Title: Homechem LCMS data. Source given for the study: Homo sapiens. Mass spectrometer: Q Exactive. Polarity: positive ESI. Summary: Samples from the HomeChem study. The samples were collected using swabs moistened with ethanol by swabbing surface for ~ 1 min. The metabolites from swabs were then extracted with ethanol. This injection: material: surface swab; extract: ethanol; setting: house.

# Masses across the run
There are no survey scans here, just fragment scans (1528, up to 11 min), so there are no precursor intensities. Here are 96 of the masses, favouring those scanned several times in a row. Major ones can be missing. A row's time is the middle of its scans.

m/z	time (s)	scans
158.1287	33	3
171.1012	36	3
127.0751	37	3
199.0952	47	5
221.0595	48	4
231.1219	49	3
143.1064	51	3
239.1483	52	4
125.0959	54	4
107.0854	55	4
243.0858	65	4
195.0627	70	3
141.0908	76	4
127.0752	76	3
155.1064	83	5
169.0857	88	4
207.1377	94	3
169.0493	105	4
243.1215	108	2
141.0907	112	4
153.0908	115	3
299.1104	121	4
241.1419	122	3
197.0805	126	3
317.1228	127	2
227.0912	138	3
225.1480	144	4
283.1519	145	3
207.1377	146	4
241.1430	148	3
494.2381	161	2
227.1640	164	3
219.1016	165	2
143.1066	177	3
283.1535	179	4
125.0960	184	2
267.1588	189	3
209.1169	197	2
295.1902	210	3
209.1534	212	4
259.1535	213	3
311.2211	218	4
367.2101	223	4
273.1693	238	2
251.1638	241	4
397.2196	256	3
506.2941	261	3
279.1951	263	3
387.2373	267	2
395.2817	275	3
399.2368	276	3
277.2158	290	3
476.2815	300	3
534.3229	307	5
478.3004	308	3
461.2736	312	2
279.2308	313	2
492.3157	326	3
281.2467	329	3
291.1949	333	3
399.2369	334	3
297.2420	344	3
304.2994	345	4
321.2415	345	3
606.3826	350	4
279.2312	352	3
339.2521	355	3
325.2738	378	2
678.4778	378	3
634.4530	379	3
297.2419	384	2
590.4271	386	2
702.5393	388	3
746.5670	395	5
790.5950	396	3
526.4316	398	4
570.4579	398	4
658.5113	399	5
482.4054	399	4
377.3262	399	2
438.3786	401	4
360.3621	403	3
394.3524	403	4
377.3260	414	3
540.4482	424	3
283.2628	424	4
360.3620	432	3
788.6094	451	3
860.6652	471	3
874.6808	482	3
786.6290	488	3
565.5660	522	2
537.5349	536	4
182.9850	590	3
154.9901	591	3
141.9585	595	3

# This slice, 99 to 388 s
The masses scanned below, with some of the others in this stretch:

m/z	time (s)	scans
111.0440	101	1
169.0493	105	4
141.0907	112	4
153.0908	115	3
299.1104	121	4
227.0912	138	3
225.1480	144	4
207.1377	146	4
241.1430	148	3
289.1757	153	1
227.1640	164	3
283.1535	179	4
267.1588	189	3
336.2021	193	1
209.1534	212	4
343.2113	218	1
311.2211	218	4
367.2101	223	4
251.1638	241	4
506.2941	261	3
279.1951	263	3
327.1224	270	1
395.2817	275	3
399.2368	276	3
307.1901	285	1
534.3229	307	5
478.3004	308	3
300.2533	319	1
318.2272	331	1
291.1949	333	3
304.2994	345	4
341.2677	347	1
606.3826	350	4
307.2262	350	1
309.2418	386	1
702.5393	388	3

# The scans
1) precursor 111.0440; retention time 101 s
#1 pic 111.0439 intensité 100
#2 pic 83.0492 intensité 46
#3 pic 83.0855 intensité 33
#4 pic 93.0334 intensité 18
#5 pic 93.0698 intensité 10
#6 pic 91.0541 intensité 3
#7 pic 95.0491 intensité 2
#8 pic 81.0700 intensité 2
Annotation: Ion formula C6H7O2+; adduct and structure open. Possibly formed in the source.
Annotated peaks: 83.0492 = C5H7O+; 93.0334 = C6H5O+; 111.0439 = C6H7O2+ precursor

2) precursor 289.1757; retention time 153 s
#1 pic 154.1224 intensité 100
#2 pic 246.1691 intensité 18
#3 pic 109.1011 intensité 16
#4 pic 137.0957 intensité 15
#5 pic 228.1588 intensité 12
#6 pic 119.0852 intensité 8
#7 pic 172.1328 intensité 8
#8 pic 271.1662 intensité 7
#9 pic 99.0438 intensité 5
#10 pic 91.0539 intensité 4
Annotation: Ion C13H25N2O5+, likely [M+H]+ of C13H24N2O5; structure open.
Annotated peaks: 99.0438 = C5H7O2+; 109.1011 = C8H13+; 119.0852 = C9H11+; 137.0957 = C9H13O+; 154.1224 = C9H16NO+; 172.1328 = C9H18NO2+; 228.1588 = C12H22NO3+; 246.1691 = C12H24NO4+

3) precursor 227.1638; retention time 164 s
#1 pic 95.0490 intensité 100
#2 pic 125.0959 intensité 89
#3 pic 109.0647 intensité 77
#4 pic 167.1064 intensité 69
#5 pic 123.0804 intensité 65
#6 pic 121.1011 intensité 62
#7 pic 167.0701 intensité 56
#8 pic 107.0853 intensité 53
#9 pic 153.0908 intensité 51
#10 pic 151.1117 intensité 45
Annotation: Level 3: related to the [M+H]+ ion of 5-Dodecanolide, CCCCCCCC1CCCC(=O)O1, with +CO (+27.9949 Da). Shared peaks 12, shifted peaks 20. Likely C13H22O3, observed as [M+H]+. The scaffold is a hypothesis.
Annotated peaks: 95.0490 = C6H7O+; 107.0853 = C8H11+; 109.0647 = C7H9O+; 121.1011 = C9H13+; 123.0804 = C8H11O+; 151.1117 = C10H15O+; 153.0908 = C9H13O2+; 167.1064 = C10H15O2+

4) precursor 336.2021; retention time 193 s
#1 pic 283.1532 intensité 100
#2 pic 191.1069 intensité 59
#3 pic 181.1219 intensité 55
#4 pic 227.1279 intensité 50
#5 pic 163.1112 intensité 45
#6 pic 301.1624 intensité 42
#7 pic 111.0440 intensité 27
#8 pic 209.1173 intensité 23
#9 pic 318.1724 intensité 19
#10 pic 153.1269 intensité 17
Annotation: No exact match. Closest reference: MG 9:1;O2 ([M+NH4]+ 280.1755), shifted by +56.0262 (+C3H4O). (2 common, 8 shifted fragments) So [M+NH4]+ of C15H26O7. Treat the relationship as a lead only.
Annotated peaks: 163.1112 = C11H15O+; 181.1219 = C11H17O2+; 191.1069 = C12H15O2+; 209.1173 = C12H17O3+; 227.1279 = C12H19O4+; 283.1532 = C15H23O5+

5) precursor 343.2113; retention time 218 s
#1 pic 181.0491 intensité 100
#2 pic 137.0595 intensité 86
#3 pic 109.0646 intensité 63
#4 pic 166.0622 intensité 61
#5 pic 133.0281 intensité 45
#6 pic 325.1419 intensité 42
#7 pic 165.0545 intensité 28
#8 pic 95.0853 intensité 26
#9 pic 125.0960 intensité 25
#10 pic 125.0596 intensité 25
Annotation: Ion formula C18H31O6+; adduct and structure open. Another ion of the same compound would help confirm this.
Annotated peaks: 95.0853 = C7H11+; 109.0646 = C7H9O+; 125.0596 = C7H9O2+; 133.0281 = C8H5O2+; 137.0595 = C8H9O2+; 165.0545 = C9H9O3+; 166.0622 = C9H10O3+•; 181.0491 = C9H9O4+

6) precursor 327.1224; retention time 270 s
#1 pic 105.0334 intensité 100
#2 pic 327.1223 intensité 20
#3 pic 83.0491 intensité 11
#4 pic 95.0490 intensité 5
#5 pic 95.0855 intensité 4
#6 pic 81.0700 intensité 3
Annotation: Ion formula C19H19O5+; adduct and structure open.
Annotated peaks: 83.0491 = C5H7O+; 95.0490 = C6H7O+; 105.0334 = C7H5O+; 327.1223 = C19H19O5+ precursor

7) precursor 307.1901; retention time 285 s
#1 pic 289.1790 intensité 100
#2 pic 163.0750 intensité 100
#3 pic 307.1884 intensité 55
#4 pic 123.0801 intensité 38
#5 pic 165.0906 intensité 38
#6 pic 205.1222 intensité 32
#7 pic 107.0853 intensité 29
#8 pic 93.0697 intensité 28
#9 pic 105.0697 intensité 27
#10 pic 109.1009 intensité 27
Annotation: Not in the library, but it fragments like 8-[3-oxo-2-[(E)-pent-2-enyl]cyclopenten-1-yl]octanoic acid (CCC=CCC1=C(CCCCCCCC(=O)O)CCC1=O) offset by +13.9793 = +O -H2. 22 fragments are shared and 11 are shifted. That gives C18H26O4 ([M+H]+). The link is tentative.
Annotated peaks: 93.0697 = C7H9+; 105.0697 = C8H9+; 107.0853 = C8H11+; 109.1009 = C8H13+; 123.0801 = C8H11O+; 163.0750 = C10H11O2+; 205.1222 = C13H17O2+; 289.1790 = C18H25O3+; 307.1884 = C18H27O4+ precursor

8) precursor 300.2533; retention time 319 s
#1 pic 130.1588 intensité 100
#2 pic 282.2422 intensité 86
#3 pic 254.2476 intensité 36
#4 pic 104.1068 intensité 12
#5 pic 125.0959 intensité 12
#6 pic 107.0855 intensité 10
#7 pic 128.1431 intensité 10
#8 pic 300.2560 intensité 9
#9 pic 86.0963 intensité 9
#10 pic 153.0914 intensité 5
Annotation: Ion C17H34NO3+, likely [M+H]+ of C17H33NO3; structure open. Class: Fatty Acyls.
Structure candidates for C17H33NO3 [M+H]+, most likely first: 9-(octylamino)-9-oxononanoic acid, CCCCCCCCNC(=O)CCCCCCCC(=O)O: 30%; CCCCN(CCCC)C(=O)CCCCCCCC(=O)O (in silico): 9%; none of these: 61%
Annotated peaks: 86.0963 = C5H12N+; 104.1068 = C5H14NO+; 107.0855 = C8H11+; 128.1431 = C8H18N+; 130.1588 = C8H20N+; 153.0914 = C9H13O2+; 254.2476 = C16H32NO+; 282.2422 = C17H32NO2+; 300.2560 = C17H34NO3+ precursor

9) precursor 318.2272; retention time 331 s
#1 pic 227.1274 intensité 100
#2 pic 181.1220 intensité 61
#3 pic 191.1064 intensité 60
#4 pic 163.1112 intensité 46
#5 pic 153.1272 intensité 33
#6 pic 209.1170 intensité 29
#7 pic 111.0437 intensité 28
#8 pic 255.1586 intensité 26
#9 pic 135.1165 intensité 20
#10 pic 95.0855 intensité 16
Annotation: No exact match. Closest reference: 4-Oxododecanedioic acid, O=C(O)CCCCCCCC(=O)CCC(=O)O ([M+NH4]+ 262.1649), shifted by +56.0626 (+C4H8). 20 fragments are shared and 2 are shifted. That gives C16H28O5 ([M+NH4]+). Reads as C4H8 more (longer chain). Treat the relationship as a lead only.
Annotated peaks: 95.0855 = C7H11+; 111.0437 = C6H7O2+; 135.1165 = C10H15+; 153.1272 = C10H17O+; 163.1112 = C11H15O+

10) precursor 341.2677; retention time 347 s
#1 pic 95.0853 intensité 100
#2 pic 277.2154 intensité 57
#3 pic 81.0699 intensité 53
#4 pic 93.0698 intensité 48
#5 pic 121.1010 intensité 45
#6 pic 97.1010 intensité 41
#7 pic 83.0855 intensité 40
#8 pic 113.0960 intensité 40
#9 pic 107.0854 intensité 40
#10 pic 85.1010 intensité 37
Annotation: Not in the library, but it fragments like FA 18:2 ethyl ester offset by +31.9898 = +O2. 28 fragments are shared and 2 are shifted. Likely C20H36O4, observed as [M+H]+. The scaffold is a hypothesis.
Annotated peaks: 81.0699 = C6H9+; 83.0855 = C6H11+; 85.1010 = C6H13+; 93.0698 = C7H9+; 95.0853 = C7H11+; 97.1010 = C7H13+; 107.0854 = C8H11+; 121.1010 = C9H13+; 277.2154 = C18H29O2+

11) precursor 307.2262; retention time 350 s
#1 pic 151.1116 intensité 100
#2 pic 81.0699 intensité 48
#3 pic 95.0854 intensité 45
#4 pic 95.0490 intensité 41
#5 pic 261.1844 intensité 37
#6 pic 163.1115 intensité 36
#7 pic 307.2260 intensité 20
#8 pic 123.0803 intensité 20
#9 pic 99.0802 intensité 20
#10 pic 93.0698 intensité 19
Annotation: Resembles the [M+H-H2O]+ spectrum of FA 18:2;O (m/z 279.2319); the precursor differs by +CO. (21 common, 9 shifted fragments) Ion formula C19H31O3+. Treat the relationship as a lead only.
Annotated peaks: 81.0699 = C6H9+; 93.0698 = C7H9+; 95.0490 = C6H7O+; 95.0854 = C7H11+; 99.0802 = C6H11O+; 123.0803 = C8H11O+; 151.1116 = C10H15O+; 163.1115 = C11H15O+; 307.2260 = C19H31O3+ precursor

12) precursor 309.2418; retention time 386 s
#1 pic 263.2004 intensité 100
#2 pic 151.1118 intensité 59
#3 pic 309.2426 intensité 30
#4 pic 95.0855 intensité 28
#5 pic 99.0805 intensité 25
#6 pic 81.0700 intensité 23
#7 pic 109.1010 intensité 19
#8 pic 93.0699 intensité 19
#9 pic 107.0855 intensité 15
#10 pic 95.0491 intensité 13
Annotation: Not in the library, but it fragments like FA 18:3;O offset by +14.0157 = +CH2. (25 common, 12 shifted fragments) Likely C19H32O3, observed as [M+H]+. The link is tentative.
Annotated peaks: 81.0700 = C6H9+; 93.0699 = C7H9+; 95.0491 = C6H7O+; 95.0855 = C7H11+; 99.0805 = C6H11O+; 107.0855 = C8H11+; 109.1010 = C8H13+; 151.1118 = C10H15O+; 309.2426 = C19H33O3+ precursor

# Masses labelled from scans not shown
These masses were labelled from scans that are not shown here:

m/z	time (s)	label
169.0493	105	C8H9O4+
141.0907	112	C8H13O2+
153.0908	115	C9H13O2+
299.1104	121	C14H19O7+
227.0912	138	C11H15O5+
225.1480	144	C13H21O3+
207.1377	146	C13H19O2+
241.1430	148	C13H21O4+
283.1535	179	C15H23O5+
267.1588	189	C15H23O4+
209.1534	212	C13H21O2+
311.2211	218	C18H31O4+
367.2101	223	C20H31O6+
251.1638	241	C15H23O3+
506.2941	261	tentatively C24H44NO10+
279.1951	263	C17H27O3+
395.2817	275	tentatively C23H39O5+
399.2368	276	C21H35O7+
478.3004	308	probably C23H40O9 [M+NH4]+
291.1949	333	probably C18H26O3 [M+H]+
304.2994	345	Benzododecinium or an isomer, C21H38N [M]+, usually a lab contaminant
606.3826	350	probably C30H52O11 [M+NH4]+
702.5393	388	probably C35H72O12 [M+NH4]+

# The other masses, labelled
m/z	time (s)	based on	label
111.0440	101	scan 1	C6H7O2+
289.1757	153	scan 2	probably C13H24N2O5 [M+H]+
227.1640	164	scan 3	probably C13H22O3 [M+H]+
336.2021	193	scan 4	probably C15H26O7 [M+NH4]+
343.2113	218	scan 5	probably C18H31O6+
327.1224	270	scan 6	C19H19O5+
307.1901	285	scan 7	probably C18H26O4 [M+H]+
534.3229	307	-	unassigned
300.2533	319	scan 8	probably C17H33NO3 [M+H]+
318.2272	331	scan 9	probably C16H28O5 [M+NH4]+
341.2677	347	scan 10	probably C20H36O4 [M+H]+
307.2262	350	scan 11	C19H31O3+
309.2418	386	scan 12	probably C19H32O3 [M+H]+